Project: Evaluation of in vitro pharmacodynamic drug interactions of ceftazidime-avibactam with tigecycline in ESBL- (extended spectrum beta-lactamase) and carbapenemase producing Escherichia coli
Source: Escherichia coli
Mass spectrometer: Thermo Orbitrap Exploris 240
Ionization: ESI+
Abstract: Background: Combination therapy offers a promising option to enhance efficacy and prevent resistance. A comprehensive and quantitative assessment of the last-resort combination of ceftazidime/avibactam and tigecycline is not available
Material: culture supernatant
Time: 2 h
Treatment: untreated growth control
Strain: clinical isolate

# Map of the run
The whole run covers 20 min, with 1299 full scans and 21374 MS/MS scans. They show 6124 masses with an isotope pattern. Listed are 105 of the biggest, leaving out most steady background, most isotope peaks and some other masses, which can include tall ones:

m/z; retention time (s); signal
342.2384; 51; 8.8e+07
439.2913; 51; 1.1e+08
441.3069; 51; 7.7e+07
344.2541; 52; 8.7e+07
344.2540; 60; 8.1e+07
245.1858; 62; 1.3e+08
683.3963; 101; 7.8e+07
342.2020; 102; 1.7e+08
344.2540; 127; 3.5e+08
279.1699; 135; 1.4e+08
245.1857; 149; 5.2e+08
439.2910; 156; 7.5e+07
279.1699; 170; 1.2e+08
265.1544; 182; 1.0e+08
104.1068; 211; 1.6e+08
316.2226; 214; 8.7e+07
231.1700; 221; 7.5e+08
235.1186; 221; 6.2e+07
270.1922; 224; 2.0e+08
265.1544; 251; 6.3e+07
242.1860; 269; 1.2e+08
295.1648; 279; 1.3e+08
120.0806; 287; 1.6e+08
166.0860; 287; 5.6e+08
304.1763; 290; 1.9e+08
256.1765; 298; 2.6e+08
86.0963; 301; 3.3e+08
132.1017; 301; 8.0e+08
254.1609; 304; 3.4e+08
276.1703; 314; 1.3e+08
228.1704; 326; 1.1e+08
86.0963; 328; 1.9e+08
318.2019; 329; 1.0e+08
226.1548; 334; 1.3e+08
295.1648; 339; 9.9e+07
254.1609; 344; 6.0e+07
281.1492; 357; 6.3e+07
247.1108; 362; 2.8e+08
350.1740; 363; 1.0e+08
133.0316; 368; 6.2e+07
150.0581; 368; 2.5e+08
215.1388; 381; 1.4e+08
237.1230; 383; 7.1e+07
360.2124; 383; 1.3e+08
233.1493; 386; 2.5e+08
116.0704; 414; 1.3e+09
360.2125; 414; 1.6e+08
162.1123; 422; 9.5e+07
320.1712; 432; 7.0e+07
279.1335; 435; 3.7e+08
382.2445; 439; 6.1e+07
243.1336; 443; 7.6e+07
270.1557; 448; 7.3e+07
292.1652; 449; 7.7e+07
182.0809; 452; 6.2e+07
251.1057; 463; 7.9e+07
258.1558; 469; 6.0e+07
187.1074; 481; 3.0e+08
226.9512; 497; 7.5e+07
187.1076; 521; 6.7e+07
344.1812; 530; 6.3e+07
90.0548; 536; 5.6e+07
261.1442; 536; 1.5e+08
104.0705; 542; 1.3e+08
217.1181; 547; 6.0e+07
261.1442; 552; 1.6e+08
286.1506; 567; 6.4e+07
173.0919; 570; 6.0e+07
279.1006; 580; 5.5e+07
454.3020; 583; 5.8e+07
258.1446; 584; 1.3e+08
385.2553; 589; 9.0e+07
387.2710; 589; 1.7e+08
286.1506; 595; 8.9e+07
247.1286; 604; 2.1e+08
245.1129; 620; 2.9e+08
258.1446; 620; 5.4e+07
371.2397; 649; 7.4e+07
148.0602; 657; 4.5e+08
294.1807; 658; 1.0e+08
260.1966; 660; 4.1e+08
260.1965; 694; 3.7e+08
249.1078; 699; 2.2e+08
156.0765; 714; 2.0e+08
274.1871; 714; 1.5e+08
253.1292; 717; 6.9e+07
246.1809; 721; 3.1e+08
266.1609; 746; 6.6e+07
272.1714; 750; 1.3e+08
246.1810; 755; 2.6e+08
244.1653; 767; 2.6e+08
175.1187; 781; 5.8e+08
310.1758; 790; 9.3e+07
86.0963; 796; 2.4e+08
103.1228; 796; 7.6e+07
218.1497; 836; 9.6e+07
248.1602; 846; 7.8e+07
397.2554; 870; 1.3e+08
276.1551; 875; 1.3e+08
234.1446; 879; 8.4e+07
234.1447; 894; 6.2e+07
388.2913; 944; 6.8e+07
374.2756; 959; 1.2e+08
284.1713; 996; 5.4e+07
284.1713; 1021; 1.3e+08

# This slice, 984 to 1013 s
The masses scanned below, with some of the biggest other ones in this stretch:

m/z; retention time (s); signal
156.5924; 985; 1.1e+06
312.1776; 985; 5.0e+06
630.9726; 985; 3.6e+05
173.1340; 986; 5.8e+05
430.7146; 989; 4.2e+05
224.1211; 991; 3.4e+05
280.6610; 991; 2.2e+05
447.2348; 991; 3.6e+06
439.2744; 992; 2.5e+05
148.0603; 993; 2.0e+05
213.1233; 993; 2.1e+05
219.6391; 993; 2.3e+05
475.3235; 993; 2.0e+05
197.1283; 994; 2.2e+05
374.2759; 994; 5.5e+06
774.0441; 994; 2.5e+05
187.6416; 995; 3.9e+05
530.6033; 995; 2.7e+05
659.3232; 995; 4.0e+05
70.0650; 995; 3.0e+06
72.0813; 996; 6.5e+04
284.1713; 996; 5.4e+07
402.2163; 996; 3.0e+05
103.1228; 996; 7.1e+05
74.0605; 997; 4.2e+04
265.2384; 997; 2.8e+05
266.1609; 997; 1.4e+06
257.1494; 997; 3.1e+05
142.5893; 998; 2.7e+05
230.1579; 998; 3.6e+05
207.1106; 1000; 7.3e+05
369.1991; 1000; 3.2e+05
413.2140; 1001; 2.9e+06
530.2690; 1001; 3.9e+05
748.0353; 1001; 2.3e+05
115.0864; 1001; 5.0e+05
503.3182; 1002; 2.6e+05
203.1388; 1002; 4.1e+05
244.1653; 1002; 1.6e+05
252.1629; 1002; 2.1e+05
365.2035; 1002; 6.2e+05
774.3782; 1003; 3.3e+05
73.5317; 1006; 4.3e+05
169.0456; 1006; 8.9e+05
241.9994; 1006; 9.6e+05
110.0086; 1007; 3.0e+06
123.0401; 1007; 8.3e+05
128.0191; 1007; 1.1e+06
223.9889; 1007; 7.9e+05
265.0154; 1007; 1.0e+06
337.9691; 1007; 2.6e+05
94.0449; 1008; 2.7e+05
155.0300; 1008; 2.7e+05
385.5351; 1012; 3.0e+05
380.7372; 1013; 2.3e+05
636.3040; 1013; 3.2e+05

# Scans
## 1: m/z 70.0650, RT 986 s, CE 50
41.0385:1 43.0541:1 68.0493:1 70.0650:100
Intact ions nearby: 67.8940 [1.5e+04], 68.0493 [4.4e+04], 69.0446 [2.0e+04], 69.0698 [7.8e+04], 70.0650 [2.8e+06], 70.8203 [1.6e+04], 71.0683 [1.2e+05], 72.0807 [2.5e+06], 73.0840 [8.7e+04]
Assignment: Composition C4H8N+; not identified further.
Peaks: 70.0650 C4H8N+ precursor; 43.0541 C3H7+ loss of HCN; 41.0385 C3H5+ loss of CH3N

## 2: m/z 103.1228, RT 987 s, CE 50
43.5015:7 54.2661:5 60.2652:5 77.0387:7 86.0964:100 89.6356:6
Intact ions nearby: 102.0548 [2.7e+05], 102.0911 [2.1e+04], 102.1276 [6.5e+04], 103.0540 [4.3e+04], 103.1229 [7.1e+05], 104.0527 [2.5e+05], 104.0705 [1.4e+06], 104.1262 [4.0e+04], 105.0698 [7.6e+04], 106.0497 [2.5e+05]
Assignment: [M+H]+ of C5H14N2, probably Cadaverine, NCCCCCN. Likely class: Organonitrogen compounds.
Chance of each structure for C5H14N2 [M+H]+: Cadaverine, NCCCCCN (86%); something else (14%)
Peaks: 86.0964 C5H12N+ loss of NH3

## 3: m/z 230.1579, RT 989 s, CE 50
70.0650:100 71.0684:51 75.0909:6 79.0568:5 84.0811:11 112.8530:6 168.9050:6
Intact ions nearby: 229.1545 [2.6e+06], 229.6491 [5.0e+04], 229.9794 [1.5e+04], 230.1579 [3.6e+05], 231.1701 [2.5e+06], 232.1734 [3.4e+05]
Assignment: Composition C11H21N2O3+; not identified further. The selected precursor is its M+1 isotope peak.

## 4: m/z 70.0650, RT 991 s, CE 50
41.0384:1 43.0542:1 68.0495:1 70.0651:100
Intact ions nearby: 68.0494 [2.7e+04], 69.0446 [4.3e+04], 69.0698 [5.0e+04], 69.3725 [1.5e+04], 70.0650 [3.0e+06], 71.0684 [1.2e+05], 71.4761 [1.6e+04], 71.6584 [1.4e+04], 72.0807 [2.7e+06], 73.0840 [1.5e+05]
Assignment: Composition C4H8N+; not identified further.
Peaks: 70.0651 C4H8N+ precursor; 43.0542 C3H7+ loss of HCN; 41.0384 C3H5+ loss of CH3N

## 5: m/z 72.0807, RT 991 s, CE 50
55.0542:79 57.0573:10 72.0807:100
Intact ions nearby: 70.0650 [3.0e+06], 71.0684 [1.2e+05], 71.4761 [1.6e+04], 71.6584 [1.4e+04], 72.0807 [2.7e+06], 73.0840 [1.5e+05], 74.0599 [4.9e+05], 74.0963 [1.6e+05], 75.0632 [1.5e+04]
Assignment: Composition C4H10N+; not identified further. May be an in-source fragment.
Peaks: 72.0807 C4H10N+ precursor; 55.0542 C4H7+ loss of NH3

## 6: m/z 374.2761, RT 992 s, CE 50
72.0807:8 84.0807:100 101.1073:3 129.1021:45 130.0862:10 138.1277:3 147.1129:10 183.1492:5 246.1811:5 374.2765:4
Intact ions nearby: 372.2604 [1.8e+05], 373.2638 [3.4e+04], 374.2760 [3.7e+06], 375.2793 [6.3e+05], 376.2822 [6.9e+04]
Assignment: Tentatively lysylvalyllysine, CC(C)C(NC(=O)C(N)CCCCN)C(=O)NC(CCCCN)C(=O)O or a related isomer (C17H35N5O4, [M+H]+).
Peaks: 374.2765 C17H36N5O4+ precursor; 246.1811 C11H24N3O3+ loss of C6H12N2O; 183.1492 C10H19N2O+ loss of C7H17N3O3; 147.1129 C6H15N2O2+; 130.0862 C6H12NO2+; 129.1021 C6H13N2O+; 84.0807 C5H10N+; 72.0807 C4H10N+

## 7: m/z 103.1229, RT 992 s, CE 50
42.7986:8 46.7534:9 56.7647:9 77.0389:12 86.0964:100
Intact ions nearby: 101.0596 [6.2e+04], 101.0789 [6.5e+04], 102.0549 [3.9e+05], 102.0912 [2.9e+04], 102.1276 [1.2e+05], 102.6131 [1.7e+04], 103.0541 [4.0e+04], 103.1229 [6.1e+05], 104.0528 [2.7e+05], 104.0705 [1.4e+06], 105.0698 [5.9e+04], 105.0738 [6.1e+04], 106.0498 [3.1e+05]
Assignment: Ion C5H15N2+, likely [M+H]+ of C5H14N2; structure open. Likely class: Organonitrogen compounds.
Chance of each structure for C5H14N2 [M+H]+: Cadaverine, NCCCCCN (13%); Dimethylaminopropylamine, CN(C)CCCN (10%); N-Isopropylethylenediamine, CC(C)NCCN (5%); N'-methyl-N'-propan-2-ylmethanediamine, CC(C)N(C)CN (3%); something else (69%)
Peaks: 86.0964 C5H12N+ loss of NH3

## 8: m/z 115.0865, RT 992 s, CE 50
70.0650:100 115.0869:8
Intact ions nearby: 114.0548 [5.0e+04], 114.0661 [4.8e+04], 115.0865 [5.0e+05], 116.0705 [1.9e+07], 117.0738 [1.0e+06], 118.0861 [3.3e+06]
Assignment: Composition C5H11N2O+; not identified further. Likely class: Carboxylic acids and derivatives. This scan alone may not settle the call.
Peaks: 115.0869 C5H11N2O+ precursor; 70.0650 C4H8N+ loss of CH3NO

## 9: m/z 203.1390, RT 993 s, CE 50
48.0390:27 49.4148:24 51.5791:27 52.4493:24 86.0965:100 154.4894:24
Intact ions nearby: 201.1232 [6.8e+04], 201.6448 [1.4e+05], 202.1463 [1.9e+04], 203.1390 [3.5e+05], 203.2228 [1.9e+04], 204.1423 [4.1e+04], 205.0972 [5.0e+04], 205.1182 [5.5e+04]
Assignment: Composition C9H19N2O3+; not identified further. This scan alone may not settle the call. Some main peaks are unassigned, so the spectrum may be mixed.

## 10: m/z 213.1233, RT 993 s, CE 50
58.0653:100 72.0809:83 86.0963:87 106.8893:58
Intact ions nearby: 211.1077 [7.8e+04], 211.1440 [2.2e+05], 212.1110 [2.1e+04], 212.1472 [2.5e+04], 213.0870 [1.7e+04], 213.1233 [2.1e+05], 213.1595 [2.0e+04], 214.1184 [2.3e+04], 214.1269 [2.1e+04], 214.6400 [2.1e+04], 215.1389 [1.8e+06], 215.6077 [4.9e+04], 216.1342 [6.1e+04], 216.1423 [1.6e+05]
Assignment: Best ion formula, uncertain: C10H17N2O3+.
Peaks: 86.0963 C5H12N+ loss of C5H5NO3; 72.0809 C4H10N+ loss of C6H7NO3; 58.0653 C3H8N+ loss of C7H9NO3

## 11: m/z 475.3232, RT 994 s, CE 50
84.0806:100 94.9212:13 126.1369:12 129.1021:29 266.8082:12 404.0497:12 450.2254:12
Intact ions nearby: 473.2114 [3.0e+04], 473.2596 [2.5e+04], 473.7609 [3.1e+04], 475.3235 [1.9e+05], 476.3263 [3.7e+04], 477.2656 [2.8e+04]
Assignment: Fragments with one fitting formula: 129.1021 C6H13N2O+, 84.0806 C5H10N+. Possible markers: 84.0806 (lysine or pipecolate immonium). Ranked ion formulas (unconfirmed): C21H43N6O6+, score 0.15.

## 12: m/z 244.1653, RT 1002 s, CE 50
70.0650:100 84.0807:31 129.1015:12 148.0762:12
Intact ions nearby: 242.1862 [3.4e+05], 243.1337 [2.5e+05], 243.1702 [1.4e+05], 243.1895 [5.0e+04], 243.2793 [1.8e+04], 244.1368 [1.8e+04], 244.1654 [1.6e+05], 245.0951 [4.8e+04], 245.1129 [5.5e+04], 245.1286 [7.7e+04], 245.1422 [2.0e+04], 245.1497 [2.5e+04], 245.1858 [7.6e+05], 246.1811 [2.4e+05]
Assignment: Best ion formula, uncertain: C11H22N3O3+. Likely class: Carboxylic acids and derivatives.
Peaks: 148.0762 C9H10NO+; 129.1015 C6H13N2O+ loss of C5H9NO2; 84.0807 C5H10N+ loss of C6H12N2O3; 70.0650 C4H8N+ loss of C7H14N2O3

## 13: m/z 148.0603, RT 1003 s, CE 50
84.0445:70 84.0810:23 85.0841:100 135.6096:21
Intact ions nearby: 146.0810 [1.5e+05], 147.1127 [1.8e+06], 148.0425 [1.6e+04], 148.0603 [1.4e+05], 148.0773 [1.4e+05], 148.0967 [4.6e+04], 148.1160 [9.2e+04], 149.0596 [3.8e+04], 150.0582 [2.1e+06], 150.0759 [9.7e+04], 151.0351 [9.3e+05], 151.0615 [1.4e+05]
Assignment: Composition C5H10NO4+; not identified further. Some main peaks are unassigned, so the spectrum may be mixed. The spectrum may be mixed.

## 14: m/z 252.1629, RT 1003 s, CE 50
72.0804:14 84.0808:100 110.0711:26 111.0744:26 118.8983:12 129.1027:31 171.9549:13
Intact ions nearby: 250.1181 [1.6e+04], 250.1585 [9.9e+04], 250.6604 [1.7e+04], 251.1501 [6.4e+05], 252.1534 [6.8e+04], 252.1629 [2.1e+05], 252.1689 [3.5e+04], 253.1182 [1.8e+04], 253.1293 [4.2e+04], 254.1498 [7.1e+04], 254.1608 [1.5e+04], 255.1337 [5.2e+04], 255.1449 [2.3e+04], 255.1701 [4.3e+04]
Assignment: Fragments with one fitting formula: 72.0804 C4H10N+.

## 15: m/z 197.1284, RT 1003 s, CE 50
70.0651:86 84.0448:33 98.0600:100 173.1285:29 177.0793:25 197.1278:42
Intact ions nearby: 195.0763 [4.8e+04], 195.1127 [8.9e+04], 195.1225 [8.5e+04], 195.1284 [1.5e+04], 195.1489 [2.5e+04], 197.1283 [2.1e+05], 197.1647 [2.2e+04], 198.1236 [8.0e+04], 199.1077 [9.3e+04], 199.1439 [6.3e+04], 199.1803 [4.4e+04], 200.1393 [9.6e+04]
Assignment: Ion C10H17N2O2+, likely [M+H]+ of C10H16N2O2; structure open.
Peaks: 197.1278 C10H17N2O2+ precursor; 98.0600 C5H8NO+ loss of C5H9NO; 84.0448 C4H6NO+ loss of C6H11NO; 70.0651 C4H8N+ loss of C6H9NO2

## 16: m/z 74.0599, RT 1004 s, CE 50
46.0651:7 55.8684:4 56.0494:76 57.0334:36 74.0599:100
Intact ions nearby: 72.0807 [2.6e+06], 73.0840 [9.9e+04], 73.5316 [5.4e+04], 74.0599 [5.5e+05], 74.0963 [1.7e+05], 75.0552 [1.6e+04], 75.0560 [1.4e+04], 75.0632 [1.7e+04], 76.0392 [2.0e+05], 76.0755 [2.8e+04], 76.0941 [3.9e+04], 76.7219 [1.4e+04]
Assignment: Ion C3H8NO+, likely [M+H]+ of C3H7NO; structure open.
Chance of each structure for C3H7NO [M+H]+: Aminoacetone, CC(=O)CN (39%); Propanamide, CCC(N)=O (9%); 2-aminoprop-2-en-1-ol, C=C(N)CO (3%); something else (49%)
Peaks: 74.0599 C3H8NO+ precursor; 57.0334 C3H5O+ loss of NH3; 56.0494 C3H6N+ loss of H2O; 46.0651 C2H8N+ loss of CO

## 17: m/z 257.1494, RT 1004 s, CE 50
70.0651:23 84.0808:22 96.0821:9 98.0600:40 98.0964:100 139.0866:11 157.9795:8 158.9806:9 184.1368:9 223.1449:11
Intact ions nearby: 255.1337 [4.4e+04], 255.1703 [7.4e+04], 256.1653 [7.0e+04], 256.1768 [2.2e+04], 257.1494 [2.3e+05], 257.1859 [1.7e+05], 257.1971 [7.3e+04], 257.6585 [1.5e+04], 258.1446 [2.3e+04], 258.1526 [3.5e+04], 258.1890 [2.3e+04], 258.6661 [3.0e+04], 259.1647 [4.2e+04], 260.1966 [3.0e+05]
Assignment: Ion C12H21N2O4+, likely [M+H]+ of C12H20N2O4; structure open. Likely class: Carboxylic acids and derivatives. The spectrum may be mixed.
Chance of each structure for C12H20N2O4 [M+H]+: CCC(C)C(NC(=O)CN1CCCC1=O)C(=O)O (10%); CC(C)CC(NC(=O)C1CCCN1C=O)C(=O)O (in silico) (6%); CCC(C)C(NC(=O)C1CCCN1C=O)C(=O)O (in silico) (5%); CC(C)CC(NC(=O)CN1CCCC1=O)C(=O)O (3%); something else (76%)
Peaks: 139.0866 C7H11N2O+ loss of C5H10O3; 98.0964 C6H12N+ loss of C6H9NO4; 98.0600 C5H8NO+ loss of C7H13NO3; 84.0808 C5H10N+ loss of C7H11NO4; 70.0651 C4H8N+ loss of C8H13NO4

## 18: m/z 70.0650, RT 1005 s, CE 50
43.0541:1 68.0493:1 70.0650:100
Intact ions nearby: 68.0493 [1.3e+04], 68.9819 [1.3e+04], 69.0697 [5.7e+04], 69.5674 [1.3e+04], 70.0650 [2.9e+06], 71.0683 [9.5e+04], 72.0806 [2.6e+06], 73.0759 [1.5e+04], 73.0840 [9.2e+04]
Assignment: Composition C4H8N+; not identified further.
Peaks: 70.0650 C4H8N+ precursor; 43.0541 C3H7+ loss of HCN

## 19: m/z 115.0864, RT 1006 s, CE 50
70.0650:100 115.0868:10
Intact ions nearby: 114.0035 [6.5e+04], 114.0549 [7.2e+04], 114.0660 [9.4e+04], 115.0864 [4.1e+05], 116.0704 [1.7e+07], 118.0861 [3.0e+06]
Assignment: Composition C5H11N2O+; not identified further. This scan alone may not settle the call.
Peaks: 115.0868 C5H11N2O+ precursor; 70.0650 C4H8N+ loss of CH3NO

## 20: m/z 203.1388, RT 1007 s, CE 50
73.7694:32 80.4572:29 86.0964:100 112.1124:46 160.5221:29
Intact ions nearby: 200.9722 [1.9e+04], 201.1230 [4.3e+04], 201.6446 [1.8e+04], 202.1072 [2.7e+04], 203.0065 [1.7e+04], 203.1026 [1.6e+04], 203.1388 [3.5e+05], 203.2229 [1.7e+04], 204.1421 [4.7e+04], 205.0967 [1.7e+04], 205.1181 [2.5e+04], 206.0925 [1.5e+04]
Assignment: Composition C9H19N2O3+; not identified further. This scan alone may not settle the call.
Peaks: 112.1124 C7H14N+ loss of C2H5NO3; 86.0964 C5H12N+ loss of C4H7NO3

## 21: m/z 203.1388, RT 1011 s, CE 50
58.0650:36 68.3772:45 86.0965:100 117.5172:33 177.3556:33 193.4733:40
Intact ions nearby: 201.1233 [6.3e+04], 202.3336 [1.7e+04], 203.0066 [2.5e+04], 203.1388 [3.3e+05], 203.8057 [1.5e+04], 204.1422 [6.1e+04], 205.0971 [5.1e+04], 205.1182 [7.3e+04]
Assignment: Composition C9H19N2O3+; not identified further. This scan alone may not settle the call. Some main peaks are unassigned, so the spectrum may be mixed.

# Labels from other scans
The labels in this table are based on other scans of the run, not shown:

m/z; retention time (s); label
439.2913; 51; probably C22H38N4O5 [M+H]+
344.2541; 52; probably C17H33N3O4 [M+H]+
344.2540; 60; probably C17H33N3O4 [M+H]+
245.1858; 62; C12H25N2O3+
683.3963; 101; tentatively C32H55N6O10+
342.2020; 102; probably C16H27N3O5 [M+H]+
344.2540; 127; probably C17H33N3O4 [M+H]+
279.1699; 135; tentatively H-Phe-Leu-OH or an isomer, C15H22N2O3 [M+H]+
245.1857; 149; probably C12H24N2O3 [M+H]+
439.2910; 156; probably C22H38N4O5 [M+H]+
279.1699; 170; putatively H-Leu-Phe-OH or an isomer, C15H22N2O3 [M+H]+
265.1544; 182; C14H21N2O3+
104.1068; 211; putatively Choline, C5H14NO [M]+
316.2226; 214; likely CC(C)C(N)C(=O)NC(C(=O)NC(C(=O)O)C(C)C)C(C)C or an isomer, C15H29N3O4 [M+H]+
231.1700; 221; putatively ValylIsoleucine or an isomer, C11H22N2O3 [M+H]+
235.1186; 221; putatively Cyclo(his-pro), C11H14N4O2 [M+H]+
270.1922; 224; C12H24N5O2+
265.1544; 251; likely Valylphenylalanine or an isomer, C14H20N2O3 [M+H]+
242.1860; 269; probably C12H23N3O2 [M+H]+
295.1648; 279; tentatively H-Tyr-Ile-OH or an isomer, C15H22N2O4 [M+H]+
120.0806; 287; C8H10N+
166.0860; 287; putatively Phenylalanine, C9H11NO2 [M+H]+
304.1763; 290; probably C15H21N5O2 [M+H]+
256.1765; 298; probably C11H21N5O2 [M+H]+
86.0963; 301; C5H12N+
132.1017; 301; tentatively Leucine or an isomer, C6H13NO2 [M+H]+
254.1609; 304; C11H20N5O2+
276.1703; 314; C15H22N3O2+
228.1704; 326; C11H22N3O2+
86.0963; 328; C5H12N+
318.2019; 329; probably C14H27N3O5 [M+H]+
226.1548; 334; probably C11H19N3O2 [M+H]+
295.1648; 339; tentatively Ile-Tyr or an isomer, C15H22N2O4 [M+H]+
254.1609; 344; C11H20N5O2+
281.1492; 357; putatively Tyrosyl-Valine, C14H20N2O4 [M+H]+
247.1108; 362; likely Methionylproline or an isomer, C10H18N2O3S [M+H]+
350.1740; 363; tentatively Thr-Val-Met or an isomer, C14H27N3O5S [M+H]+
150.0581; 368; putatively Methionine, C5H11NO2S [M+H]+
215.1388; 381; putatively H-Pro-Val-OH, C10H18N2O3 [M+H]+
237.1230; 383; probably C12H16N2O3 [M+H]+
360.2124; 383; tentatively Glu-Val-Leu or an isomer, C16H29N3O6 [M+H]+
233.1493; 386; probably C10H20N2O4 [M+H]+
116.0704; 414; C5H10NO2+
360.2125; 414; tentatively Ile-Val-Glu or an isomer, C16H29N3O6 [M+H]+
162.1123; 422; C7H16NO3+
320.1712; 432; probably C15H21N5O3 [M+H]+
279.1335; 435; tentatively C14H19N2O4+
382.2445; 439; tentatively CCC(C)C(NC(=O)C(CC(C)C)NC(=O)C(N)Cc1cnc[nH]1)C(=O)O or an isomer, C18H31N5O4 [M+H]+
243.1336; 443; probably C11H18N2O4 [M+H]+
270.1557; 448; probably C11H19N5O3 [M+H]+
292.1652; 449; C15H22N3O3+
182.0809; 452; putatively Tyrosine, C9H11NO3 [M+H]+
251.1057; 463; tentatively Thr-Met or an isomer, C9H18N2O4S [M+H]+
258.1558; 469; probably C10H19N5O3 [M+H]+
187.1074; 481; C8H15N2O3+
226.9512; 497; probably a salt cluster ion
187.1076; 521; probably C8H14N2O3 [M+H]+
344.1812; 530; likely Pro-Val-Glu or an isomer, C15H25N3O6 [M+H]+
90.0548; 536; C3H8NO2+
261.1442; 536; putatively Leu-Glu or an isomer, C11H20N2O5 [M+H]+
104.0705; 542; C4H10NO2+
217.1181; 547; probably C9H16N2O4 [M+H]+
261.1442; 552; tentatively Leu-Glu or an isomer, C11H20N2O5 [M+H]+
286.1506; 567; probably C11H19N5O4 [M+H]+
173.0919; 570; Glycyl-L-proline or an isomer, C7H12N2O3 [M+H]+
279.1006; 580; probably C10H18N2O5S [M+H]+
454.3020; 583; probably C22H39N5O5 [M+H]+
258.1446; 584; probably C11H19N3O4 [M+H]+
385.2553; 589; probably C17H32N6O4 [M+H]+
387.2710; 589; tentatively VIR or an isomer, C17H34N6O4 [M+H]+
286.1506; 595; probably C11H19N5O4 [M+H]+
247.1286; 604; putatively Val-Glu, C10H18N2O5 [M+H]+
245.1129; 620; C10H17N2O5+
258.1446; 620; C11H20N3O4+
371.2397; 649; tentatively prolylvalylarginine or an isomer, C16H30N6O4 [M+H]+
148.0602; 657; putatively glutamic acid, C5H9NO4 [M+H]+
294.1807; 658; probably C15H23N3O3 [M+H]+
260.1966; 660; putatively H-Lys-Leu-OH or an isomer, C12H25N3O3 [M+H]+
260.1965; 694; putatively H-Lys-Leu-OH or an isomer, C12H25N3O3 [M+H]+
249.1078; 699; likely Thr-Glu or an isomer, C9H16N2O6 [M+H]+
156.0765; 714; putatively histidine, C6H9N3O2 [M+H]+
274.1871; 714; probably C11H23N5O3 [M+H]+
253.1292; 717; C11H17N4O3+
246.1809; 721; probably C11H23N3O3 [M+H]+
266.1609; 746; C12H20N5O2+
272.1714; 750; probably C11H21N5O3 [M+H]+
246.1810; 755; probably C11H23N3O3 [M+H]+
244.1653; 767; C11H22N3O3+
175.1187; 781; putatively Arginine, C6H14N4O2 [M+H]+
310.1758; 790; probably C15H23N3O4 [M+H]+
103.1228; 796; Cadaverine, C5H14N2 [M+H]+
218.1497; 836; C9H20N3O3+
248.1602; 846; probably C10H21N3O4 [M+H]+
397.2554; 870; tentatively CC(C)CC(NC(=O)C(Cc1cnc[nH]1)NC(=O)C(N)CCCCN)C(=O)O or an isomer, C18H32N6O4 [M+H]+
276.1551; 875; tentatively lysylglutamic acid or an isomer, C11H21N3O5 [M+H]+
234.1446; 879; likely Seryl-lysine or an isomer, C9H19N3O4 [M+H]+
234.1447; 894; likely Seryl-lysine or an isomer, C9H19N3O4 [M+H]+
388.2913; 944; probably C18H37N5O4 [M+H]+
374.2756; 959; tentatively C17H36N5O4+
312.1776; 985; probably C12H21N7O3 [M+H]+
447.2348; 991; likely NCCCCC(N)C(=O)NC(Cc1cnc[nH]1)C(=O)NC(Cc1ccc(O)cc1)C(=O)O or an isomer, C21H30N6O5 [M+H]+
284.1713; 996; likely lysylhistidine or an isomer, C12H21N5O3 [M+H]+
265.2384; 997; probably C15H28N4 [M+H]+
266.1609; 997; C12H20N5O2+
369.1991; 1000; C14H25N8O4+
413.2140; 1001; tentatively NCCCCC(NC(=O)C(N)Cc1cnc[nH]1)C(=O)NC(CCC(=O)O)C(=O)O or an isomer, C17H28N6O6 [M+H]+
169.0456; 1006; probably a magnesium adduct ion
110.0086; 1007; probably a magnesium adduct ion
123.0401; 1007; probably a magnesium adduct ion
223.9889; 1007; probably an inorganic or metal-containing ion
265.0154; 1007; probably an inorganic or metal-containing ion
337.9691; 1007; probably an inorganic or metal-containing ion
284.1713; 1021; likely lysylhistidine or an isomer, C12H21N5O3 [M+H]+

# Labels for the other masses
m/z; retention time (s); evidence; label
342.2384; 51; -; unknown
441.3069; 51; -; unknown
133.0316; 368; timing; probably [M+H-NH3]+ of the molecule that gives 150.0581 (putatively Methionine)
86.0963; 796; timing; probably [M+H-NH3]+ of the molecule that gives 103.1228 (Cadaverine)
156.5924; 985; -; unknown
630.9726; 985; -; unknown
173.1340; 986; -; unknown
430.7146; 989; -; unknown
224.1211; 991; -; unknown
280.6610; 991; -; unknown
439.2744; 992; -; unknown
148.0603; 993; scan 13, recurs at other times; probably C5H10NO4+ (the spectrum may be mixed) (perhaps background, or a peak's tail)
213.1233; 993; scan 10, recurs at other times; tentatively C10H17N2O3+ (perhaps background, or a peak's tail)
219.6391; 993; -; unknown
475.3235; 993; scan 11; unknown
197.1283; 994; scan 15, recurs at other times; probably C10H16N2O2 [M+H]+ (perhaps background, or a peak's tail)
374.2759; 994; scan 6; tentatively lysylvalyllysine or an isomer, C17H35N5O4 [M+H]+
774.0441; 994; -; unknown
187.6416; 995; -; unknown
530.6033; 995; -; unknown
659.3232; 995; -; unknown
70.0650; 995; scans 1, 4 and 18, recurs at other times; C4H8N+ (perhaps background, or a peak's tail)
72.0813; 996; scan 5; C4H10N+
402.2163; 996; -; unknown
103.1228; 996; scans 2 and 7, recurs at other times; likely Cadaverine, C5H14N2 [M+H]+ (perhaps background, or a peak's tail)
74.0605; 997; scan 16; probably C3H7NO [M+H]+
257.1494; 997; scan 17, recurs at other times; probably C12H20N2O4 [M+H]+ (the spectrum may be mixed) (perhaps background, or a peak's tail)
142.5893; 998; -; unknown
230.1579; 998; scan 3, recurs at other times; perhaps an isotope peak of C11H21N2O3+ (perhaps background, or a peak's tail)
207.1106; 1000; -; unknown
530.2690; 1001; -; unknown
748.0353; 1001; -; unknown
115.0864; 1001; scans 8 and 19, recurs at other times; probably C5H11N2O+ (perhaps background, or a peak's tail)
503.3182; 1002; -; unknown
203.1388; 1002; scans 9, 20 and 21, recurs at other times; probably C9H19N2O3+ (the spectrum may be mixed) (perhaps background, or a peak's tail)
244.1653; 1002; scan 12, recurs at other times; tentatively C11H22N3O3+ (perhaps background, or a peak's tail)
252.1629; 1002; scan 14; unknown
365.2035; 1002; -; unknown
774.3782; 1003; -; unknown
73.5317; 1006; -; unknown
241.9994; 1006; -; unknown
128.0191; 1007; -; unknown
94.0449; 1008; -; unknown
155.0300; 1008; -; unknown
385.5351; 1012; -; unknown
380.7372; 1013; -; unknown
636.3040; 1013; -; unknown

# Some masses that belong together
- At 368 s, 2 masses probably come from one molecule, putatively Methionine (C5H11NO2S): 150.0581 [M+H]+ and 133.0316 [M+H-NH3]+.
- At 796 s, 2 masses probably come from one molecule, Cadaverine (C5H14N2): 103.1228 [M+H]+ and 86.0963 [M+H-NH3]+.